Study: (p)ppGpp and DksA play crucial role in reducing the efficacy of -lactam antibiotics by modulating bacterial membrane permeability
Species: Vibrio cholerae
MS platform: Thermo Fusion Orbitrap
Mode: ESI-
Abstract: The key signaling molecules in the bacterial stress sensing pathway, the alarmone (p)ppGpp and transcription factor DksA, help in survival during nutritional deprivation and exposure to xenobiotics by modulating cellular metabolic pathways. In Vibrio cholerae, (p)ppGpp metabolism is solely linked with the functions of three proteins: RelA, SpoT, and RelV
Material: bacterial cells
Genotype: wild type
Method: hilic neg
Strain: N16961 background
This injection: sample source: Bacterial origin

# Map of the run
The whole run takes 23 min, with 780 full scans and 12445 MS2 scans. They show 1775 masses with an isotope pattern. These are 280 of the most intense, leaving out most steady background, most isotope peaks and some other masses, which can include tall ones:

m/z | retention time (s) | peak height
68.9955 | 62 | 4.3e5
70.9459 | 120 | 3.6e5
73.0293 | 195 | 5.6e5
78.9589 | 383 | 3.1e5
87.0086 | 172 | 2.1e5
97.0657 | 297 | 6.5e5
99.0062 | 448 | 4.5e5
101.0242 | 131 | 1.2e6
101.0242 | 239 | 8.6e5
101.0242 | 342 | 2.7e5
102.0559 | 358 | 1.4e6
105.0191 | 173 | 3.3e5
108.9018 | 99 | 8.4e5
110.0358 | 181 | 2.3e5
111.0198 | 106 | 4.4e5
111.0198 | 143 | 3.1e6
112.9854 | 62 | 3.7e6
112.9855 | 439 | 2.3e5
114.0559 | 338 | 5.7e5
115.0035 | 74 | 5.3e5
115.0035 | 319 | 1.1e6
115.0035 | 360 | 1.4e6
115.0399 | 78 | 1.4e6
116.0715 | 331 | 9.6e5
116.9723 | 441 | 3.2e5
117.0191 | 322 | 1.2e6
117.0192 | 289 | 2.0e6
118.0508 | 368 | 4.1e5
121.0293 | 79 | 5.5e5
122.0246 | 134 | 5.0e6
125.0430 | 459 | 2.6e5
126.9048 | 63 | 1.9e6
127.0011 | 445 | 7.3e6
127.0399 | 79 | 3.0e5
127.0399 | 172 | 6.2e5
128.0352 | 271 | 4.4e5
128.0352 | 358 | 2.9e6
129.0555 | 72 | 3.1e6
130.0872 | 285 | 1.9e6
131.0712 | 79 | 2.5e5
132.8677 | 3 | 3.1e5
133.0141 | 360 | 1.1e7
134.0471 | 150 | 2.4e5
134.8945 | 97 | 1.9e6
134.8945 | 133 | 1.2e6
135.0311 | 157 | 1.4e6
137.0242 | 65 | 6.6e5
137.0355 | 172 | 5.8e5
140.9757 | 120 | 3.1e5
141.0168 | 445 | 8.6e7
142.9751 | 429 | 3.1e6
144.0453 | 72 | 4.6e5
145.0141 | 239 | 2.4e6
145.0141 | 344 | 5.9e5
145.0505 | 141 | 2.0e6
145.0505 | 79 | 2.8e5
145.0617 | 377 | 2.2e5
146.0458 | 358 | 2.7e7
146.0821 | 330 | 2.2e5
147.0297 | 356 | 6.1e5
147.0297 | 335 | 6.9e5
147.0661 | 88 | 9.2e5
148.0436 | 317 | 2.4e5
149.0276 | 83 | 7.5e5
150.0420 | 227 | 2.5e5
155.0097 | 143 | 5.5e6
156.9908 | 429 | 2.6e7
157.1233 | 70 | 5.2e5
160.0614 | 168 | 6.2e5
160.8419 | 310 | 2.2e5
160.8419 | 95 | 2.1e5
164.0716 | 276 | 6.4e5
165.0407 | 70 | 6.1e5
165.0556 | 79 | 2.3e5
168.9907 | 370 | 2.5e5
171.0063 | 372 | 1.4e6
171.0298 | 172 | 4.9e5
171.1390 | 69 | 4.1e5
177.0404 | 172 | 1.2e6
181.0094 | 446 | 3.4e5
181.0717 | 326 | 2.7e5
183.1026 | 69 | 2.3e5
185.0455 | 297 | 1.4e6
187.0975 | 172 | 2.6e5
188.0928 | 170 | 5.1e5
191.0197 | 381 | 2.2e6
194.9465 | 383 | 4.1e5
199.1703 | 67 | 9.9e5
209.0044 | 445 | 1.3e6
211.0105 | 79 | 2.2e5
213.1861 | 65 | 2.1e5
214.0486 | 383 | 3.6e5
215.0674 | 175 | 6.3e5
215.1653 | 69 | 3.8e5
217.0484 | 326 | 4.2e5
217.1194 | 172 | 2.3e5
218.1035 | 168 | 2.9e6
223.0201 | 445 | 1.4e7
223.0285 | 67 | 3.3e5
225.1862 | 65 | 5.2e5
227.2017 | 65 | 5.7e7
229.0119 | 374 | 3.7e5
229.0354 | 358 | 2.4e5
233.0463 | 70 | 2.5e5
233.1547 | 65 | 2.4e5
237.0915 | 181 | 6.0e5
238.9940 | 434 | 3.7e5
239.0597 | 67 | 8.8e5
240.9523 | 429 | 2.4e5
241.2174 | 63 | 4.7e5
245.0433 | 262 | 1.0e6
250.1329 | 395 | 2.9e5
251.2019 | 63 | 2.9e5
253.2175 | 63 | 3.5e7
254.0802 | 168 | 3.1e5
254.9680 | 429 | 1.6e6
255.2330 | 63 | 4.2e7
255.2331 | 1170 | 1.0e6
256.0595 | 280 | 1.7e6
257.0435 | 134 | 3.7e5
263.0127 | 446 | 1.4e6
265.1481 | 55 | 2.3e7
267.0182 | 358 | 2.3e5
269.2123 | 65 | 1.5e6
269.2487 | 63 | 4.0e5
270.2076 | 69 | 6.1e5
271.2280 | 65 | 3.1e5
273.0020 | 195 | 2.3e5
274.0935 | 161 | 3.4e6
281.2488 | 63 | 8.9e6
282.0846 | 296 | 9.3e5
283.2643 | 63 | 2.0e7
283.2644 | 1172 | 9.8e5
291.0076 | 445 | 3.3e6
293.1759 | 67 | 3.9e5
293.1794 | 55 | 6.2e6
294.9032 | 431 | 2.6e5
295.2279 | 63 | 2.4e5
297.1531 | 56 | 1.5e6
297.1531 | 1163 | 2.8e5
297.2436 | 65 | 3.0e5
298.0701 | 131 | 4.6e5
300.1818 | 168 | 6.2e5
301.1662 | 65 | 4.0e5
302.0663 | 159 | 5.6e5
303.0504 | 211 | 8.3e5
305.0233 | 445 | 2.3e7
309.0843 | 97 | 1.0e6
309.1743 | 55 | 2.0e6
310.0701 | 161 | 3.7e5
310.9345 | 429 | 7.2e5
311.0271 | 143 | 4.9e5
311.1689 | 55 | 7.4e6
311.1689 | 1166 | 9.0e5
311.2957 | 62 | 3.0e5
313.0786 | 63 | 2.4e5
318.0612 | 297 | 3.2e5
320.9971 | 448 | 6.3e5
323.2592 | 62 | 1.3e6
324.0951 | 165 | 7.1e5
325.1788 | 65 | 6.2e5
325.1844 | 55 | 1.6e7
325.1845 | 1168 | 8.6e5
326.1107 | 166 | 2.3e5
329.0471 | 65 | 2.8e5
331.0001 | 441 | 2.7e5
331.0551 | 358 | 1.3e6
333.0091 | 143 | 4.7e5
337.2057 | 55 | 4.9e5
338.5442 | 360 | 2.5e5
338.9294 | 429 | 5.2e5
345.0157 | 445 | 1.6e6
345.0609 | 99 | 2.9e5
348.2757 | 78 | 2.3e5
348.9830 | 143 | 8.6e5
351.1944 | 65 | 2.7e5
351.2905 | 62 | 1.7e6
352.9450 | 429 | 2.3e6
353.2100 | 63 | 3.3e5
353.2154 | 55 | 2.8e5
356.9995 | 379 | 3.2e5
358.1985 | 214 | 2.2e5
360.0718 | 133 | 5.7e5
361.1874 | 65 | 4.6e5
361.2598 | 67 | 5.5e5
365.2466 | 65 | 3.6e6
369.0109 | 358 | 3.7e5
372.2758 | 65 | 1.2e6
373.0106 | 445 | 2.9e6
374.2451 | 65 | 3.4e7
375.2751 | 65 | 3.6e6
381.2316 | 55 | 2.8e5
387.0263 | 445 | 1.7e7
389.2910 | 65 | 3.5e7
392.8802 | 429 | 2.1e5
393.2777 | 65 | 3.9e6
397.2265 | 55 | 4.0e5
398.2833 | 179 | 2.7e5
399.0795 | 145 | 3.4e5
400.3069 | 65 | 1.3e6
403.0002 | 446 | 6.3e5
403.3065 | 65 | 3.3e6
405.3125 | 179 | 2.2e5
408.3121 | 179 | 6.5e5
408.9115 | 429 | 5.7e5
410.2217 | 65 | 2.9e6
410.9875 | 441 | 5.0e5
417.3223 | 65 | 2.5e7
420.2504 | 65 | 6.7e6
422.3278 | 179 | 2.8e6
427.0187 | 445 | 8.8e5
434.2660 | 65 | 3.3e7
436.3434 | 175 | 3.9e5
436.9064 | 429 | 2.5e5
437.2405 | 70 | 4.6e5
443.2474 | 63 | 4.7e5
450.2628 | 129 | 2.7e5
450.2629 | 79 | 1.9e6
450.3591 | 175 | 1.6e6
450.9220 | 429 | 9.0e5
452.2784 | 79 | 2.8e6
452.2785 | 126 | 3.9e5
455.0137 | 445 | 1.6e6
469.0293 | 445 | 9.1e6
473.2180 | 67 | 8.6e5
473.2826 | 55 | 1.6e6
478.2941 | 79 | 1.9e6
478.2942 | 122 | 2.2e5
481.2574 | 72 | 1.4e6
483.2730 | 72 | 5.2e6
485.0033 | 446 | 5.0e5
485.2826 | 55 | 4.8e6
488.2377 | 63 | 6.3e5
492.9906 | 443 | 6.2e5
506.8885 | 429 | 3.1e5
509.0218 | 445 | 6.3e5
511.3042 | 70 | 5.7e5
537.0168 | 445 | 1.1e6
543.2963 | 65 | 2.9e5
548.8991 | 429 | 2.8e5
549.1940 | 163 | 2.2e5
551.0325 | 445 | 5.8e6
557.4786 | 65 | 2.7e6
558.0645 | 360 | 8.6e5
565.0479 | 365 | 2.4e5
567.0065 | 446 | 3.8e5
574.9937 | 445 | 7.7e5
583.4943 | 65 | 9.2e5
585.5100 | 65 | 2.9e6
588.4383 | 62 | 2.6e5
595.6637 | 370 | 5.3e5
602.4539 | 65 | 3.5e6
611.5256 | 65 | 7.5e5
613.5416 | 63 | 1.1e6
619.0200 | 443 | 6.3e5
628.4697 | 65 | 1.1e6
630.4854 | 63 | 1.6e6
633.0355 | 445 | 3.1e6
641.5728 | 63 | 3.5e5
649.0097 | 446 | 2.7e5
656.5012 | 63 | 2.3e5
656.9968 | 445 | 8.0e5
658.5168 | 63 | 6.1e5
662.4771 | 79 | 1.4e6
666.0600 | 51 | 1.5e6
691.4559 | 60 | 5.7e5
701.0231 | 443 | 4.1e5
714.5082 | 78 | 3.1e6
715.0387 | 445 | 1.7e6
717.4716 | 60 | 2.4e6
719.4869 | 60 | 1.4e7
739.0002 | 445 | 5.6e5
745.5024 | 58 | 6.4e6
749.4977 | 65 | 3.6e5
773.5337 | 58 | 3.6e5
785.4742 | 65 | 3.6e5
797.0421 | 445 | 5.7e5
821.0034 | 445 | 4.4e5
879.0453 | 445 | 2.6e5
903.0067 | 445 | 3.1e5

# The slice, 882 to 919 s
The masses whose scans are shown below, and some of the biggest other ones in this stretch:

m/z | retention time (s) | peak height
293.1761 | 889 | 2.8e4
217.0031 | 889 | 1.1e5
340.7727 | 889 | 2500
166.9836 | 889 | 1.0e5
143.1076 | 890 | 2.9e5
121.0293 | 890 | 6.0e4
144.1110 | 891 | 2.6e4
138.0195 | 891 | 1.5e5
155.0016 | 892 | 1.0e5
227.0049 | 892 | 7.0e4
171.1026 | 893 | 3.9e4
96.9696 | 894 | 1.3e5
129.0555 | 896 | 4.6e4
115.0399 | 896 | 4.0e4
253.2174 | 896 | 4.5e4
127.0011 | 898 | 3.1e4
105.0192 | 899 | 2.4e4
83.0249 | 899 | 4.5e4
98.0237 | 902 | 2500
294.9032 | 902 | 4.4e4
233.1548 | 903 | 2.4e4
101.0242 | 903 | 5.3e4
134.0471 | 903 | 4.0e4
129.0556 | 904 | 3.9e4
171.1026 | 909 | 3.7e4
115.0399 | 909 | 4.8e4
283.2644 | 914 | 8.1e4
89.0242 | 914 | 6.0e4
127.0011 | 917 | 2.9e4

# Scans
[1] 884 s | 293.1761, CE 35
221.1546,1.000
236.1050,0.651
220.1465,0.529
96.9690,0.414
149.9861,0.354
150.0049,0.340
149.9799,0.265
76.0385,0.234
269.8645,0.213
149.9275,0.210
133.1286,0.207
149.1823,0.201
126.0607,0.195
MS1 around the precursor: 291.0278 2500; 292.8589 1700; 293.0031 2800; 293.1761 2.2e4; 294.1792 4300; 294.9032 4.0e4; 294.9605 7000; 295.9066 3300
Ion formula C17H25O4-; adduct and structure open. A better scan would help confirm this. Some main peaks are unassigned, so the spectrum may be mixed.

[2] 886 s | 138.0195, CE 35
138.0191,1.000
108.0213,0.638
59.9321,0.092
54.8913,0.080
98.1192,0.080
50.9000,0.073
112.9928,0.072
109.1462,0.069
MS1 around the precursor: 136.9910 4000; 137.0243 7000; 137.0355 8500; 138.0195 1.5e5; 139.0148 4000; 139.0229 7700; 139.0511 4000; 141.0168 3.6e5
Likely formula C6H5NO3 ([M-H]-, ion C6H4NO3-).

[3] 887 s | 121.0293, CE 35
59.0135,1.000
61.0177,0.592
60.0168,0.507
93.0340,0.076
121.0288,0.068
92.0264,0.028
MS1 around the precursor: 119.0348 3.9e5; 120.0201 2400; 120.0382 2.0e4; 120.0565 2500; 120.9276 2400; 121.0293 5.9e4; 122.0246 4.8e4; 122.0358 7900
Likely formula C7H6O2 ([M-H]-, ion C7H5O2-). Some main peaks are unassigned, so the spectrum may be mixed.

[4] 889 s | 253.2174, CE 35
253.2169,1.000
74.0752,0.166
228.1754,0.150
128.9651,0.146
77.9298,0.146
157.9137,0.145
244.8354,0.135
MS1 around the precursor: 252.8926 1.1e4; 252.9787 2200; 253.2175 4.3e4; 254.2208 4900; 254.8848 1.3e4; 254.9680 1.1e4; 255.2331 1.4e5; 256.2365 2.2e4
Ion formula probably C16H29O2-.

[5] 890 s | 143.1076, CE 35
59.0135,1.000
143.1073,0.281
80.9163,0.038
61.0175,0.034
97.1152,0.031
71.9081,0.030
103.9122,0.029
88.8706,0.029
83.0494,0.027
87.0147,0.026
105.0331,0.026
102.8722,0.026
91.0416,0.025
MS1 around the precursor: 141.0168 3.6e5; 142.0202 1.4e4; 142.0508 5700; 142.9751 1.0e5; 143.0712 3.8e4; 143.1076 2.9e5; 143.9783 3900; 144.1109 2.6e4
Likely formula C8H16O2 ([M-H]-, ion C8H15O2-). A better scan would help confirm this. (p = 0.79).
Candidates for C8H16O2 [M-H]-, with the chance of each:
  Hexyl acetate, CCCCCCOC(C)=O (22%)
  other (78%)
Assigned peaks:
  143.1073 precursor
  59.0135 C2H3O2- loss of C6H12

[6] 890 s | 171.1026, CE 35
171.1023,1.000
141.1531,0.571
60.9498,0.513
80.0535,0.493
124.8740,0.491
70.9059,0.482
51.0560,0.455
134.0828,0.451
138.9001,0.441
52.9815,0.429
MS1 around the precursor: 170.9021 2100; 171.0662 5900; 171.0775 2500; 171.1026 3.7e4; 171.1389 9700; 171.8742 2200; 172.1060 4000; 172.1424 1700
Ion formula probably C9H15O3-. A better scan would help confirm this. Some main peaks are unassigned, so the spectrum may be mixed.

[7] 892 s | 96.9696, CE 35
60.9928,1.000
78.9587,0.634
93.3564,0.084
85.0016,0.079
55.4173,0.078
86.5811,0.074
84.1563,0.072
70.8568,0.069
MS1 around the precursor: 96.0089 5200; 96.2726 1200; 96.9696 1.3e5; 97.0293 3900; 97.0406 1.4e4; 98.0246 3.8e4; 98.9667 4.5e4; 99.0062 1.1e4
Ion formula probably CH2ClO3-. A better scan would help confirm this. (p = 0.90).
Assigned peaks:
  78.9587 CClO2- loss of H2O
  60.9928 CHO3- loss of HCl

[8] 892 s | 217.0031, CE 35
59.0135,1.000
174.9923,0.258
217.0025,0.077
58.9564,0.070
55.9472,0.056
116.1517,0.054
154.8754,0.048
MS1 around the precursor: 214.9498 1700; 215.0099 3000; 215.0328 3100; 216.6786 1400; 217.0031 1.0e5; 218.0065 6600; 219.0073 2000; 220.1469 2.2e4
Precursor loses C2H2O to 174.9923. Candidate ion formulas, none certain: C4H11O6P2-, score 0.10. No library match.

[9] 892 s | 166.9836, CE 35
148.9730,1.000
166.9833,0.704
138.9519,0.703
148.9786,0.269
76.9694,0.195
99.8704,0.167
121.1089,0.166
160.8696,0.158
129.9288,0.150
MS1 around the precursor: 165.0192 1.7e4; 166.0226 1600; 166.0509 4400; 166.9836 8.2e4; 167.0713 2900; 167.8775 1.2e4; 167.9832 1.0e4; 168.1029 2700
Reads as inorganic or metal-containing ion. (p = 0.80)

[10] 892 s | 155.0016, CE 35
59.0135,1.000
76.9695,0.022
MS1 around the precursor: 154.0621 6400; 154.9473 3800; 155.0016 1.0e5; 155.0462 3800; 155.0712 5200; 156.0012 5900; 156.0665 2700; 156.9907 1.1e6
Ion formula probably C3H7O5S-. The call may need more than this one scan. (p = 0.78).
Candidates for C3H8O5S [M-H]-, with the chance of each:
  LLQ, O=S(=O)(O)CC(O)CO (45%)
  2,2-dihydroxypropane-1-sulfonic acid, CC(O)(O)CS(=O)(=O)O (3%)
  other (52%)
Assigned peaks:
  59.0135 C2H3O2- loss of CH4O3S

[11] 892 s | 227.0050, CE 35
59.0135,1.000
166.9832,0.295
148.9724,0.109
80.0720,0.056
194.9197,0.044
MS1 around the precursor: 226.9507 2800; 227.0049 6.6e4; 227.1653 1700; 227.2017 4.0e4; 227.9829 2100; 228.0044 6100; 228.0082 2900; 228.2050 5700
Precursor loses C2H4O2 to 166.9832. Candidate ion formulas, none certain: C6H11O5S2-, score 0.40. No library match.

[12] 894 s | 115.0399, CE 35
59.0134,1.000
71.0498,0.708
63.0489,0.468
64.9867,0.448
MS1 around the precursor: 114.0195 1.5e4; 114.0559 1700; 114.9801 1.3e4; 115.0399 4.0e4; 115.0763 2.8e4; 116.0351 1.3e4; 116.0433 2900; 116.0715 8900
Ion formula probably C5H7O3-. (p = 0.89) The spectrum may be mixed.
Candidates for C5H8O3 [M-H]-, with the chance of each:
  5-oxopentanoate, O=CCCCC(=O)O (25%)
  Ethyl pyruvate, CCOC(=O)C(C)=O (7%)
  2-(1-hydroxycyclopropyl)acetic acid, O=C(O)CC1(O)CC1 (3%)
  other (65%)
Assigned peaks:
  71.0498 C4H7O- loss of CO2
  59.0134 C2H3O2- loss of C3H4O

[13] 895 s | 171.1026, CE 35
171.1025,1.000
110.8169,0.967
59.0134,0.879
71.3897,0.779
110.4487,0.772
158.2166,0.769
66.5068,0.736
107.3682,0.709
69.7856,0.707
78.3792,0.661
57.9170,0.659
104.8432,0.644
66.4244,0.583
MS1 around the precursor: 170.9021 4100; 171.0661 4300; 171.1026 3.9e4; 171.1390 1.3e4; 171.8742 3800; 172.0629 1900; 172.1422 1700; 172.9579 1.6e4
Ion formula C9H15O3-; adduct and structure open. A better scan would help confirm this. Some main peaks are unassigned, so the spectrum may be mixed.

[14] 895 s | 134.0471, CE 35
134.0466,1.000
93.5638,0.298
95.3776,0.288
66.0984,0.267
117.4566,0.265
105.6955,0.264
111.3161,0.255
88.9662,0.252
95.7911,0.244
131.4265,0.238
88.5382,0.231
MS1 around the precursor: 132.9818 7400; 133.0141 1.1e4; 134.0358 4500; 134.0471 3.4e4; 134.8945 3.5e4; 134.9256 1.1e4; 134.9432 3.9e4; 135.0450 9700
Ion formula probably C5H4N5-. A better scan would help confirm this. Some main peaks are unassigned, so the spectrum may be mixed.

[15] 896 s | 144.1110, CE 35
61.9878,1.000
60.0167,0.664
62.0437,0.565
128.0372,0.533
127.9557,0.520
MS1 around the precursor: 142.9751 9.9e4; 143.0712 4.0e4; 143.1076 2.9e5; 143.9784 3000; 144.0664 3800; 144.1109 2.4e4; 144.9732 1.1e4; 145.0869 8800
Ion formula probably C8H15O2-. The selected precursor is its M+1 isotope peak.

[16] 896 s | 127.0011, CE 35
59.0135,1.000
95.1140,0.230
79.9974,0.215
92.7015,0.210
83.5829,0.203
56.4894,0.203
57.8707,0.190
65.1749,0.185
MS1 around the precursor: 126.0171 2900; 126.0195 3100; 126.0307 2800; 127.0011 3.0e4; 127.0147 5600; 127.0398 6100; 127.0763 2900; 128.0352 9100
Ion formula probably C3H4NaO4-. Another ion of the same compound would help confirm this. Some main peaks are unassigned, so the spectrum may be mixed.

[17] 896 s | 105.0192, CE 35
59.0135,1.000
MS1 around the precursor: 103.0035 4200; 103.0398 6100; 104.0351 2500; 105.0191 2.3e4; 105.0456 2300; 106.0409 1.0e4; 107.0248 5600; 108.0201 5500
Ion formula C3H5O4-; adduct and structure open. A better scan would help confirm this. (p = 0.98).
Assigned peaks:
  59.0135 C2H3O2- loss of CH2O2

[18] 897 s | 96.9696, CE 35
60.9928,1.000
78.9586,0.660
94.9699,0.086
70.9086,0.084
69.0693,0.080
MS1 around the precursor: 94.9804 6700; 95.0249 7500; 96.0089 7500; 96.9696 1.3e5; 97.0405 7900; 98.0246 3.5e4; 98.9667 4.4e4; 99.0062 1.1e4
Ion formula CH2ClO3-; adduct and structure open. A better scan would help confirm this. (p = 0.91).
Assigned peaks:
  78.9586 CClO2- loss of H2O
  60.9928 CHO3- loss of HCl

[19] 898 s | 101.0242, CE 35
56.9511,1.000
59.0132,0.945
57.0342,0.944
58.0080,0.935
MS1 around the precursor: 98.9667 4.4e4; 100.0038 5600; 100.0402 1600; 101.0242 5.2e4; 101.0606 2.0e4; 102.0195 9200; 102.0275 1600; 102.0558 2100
Ion formula C4H5O3-; adduct and structure open. A better scan would help confirm this. Some main peaks are unassigned, so the spectrum may be mixed.

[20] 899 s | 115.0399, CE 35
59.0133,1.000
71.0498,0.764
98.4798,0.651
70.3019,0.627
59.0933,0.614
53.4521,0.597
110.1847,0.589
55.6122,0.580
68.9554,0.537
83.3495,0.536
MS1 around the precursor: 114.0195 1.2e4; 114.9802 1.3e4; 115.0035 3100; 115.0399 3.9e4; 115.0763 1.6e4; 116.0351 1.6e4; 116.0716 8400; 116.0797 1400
Ion formula probably C5H7O3-. Some main peaks are unassigned, so the spectrum may be mixed.

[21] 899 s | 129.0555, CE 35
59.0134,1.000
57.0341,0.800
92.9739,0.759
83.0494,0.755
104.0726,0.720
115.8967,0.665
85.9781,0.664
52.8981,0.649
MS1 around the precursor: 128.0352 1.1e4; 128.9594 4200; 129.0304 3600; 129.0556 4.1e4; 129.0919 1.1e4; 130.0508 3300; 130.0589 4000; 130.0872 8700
Ion formula probably C6H9O3-. Some main peaks are unassigned, so the spectrum may be mixed.

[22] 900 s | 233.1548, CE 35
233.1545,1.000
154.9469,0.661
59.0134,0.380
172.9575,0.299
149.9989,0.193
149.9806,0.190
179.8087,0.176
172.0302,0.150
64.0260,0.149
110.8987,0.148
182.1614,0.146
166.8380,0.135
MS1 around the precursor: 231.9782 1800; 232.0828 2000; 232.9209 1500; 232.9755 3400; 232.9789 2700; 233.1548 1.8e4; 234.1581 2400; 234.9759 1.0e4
Ion formula probably C15H21O2-. A better scan would help confirm this. Some main peaks are unassigned, so the spectrum may be mixed.

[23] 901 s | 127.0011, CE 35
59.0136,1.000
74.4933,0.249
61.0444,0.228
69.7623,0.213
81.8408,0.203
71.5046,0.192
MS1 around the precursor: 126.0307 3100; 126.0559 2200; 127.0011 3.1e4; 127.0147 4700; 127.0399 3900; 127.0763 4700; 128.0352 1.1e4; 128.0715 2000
Ion formula probably C3H4NaO4-. Another ion of the same compound would help confirm this.

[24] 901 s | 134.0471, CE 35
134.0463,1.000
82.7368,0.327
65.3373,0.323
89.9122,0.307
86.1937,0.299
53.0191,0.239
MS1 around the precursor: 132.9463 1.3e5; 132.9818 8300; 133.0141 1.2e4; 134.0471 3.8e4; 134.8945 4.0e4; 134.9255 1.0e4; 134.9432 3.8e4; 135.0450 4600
Ion formula C5H4N5-; adduct and structure open. A better scan would help confirm this. Some main peaks are unassigned, so the spectrum may be mixed.

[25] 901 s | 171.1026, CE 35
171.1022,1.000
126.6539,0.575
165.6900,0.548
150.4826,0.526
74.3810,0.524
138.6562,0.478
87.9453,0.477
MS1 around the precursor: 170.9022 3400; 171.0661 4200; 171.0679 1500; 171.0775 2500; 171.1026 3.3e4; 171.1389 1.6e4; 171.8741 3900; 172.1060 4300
Ion formula probably C9H15O3-. A better scan would help confirm this. Some main peaks are unassigned, so the spectrum may be mixed.

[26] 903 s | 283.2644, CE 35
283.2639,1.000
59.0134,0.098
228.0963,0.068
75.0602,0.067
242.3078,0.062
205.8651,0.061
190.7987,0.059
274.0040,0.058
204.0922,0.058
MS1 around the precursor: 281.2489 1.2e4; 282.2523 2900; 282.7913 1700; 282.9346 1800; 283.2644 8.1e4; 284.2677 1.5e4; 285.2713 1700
Ion formula C18H35O2-; adduct and structure open.

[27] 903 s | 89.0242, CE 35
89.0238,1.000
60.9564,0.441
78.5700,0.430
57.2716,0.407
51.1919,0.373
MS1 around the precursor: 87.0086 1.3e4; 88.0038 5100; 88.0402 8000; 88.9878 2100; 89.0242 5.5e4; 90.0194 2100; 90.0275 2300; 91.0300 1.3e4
Ion formula C3H5O3-; adduct and structure open. May be an in-source fragment. Some main peaks are unassigned, so the spectrum may be mixed.

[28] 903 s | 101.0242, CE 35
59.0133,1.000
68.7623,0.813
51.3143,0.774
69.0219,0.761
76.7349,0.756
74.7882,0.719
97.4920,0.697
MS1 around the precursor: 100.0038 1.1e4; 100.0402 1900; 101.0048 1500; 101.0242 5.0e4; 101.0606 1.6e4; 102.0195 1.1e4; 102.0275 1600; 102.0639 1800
Ion formula C4H5O3-; adduct and structure open. A better scan would help confirm this. Some main peaks are unassigned, so the spectrum may be mixed.

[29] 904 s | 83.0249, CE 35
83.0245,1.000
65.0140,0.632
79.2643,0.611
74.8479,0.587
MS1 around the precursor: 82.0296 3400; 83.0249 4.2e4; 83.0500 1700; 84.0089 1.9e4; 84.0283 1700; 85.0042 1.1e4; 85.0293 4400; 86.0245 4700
Ion formula probably C3H3N2O-. A better scan would help confirm this.

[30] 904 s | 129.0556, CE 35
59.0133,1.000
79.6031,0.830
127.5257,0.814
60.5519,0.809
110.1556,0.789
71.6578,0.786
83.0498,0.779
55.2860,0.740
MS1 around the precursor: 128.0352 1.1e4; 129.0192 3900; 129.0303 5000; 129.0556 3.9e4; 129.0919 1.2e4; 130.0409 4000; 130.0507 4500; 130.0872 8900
Ion formula C6H9O3-; adduct and structure open. A better scan would help confirm this. Some main peaks are unassigned, so the spectrum may be mixed.

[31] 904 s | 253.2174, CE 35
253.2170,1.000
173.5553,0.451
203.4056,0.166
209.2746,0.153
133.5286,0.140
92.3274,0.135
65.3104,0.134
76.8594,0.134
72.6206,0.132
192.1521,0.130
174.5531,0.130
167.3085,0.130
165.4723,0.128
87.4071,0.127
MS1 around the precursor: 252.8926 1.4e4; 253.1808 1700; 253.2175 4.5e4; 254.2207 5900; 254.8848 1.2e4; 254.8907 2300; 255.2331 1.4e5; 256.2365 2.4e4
Ion formula probably C16H29O2-. A better scan would help confirm this. Some main peaks are unassigned, so the spectrum may be mixed.

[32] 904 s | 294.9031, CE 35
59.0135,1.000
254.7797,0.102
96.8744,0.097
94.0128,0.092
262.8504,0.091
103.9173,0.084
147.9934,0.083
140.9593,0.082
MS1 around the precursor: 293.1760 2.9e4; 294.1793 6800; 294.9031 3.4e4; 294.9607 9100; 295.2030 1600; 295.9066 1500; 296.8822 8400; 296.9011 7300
Likely salt cluster ion: C4H6O8ClK2-. A better scan would help confirm this. (p = 0.95)

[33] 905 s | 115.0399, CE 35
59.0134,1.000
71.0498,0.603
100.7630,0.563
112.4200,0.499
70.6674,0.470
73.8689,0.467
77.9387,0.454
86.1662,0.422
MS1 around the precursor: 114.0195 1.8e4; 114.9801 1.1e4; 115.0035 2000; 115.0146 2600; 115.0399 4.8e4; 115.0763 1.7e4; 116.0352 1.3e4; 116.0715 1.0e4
Ion formula probably C5H7O3-. Some main peaks are unassigned, so the spectrum may be mixed.

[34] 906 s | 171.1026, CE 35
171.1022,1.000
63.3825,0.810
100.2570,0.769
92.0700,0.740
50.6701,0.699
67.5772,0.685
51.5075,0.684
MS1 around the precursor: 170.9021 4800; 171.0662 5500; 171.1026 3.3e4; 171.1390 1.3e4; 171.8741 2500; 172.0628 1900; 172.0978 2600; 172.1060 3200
Ion formula probably C9H15O3-. A better scan would help confirm this. Some main peaks are unassigned, so the spectrum may be mixed.

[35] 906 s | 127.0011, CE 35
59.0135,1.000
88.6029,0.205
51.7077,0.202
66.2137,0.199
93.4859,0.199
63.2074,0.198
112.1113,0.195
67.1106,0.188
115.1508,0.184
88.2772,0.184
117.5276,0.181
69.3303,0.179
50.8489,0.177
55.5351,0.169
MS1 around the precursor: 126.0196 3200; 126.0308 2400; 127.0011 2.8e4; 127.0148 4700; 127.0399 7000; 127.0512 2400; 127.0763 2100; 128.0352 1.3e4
Ion formula probably C3H4NaO4-. Another ion of the same compound would help confirm this. Some main peaks are unassigned, so the spectrum may be mixed.

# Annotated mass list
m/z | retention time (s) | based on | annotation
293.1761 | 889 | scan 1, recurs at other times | probably C17H25O4- (the spectrum may be mixed) (perhaps background, or a peak's tail)
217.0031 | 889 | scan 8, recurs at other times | unknown (perhaps background, or a peak's tail)
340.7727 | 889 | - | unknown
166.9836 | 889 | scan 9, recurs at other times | probably an inorganic or metal-containing ion (perhaps background, or a peak's tail)
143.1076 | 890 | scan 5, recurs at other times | probably C8H16O2 [M-H]- (perhaps background, or a peak's tail)
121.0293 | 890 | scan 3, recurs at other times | probably C7H6O2 [M-H]- (the spectrum may be mixed) (perhaps background, or a peak's tail)
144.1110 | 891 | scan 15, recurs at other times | perhaps an isotope peak of C8H15O2- (perhaps background, or a peak's tail)
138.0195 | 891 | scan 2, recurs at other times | probably C6H5NO3 [M-H]- (perhaps background, or a peak's tail)
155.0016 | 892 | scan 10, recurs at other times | tentatively C3H7O5S- (perhaps background, or a peak's tail)
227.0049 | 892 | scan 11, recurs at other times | unknown (perhaps background, or a peak's tail)
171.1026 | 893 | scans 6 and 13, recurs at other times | tentatively C9H15O3- (the spectrum may be mixed) (perhaps background, or a peak's tail)
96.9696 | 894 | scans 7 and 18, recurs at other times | tentatively CH2ClO3- (perhaps background, or a peak's tail)
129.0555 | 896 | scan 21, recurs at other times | tentatively C6H9O3- (the spectrum may be mixed) (perhaps background, or a peak's tail)
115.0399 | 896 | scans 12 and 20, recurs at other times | tentatively C5H7O3- (the spectrum may be mixed) (perhaps background, or a peak's tail)
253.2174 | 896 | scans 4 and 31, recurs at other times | tentatively C16H29O2- (perhaps background, or a peak's tail)
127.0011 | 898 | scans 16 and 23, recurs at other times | tentatively C3H4NaO4- (the spectrum may be mixed) (perhaps background, or a peak's tail)
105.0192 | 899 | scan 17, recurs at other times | probably C3H5O4- (perhaps background, or a peak's tail)
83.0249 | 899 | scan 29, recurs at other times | tentatively C3H3N2O- (perhaps background, or a peak's tail)
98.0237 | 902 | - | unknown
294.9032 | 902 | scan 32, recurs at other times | probably a salt cluster ion (perhaps background, or a peak's tail)
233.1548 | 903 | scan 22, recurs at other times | tentatively C15H21O2- (the spectrum may be mixed) (perhaps background, or a peak's tail)
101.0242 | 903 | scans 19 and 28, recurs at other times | probably C4H5O3- (the spectrum may be mixed) (perhaps background, or a peak's tail)
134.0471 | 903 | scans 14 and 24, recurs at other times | tentatively C5H4N5- (the spectrum may be mixed) (perhaps background, or a peak's tail)
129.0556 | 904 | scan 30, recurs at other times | probably C6H9O3- (the spectrum may be mixed) (perhaps background, or a peak's tail)
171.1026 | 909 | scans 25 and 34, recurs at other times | tentatively C9H15O3- (the spectrum may be mixed) (perhaps background, or a peak's tail)
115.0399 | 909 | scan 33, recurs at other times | tentatively C5H7O3- (the spectrum may be mixed) (perhaps background, or a peak's tail)
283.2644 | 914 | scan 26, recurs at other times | probably C18H35O2- (perhaps background, or a peak's tail)
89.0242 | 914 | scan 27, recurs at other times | probably C3H5O3- (the spectrum may be mixed) (perhaps background, or a peak's tail)
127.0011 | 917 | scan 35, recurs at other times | tentatively C3H4NaO4- (the spectrum may be mixed) (perhaps background, or a peak's tail)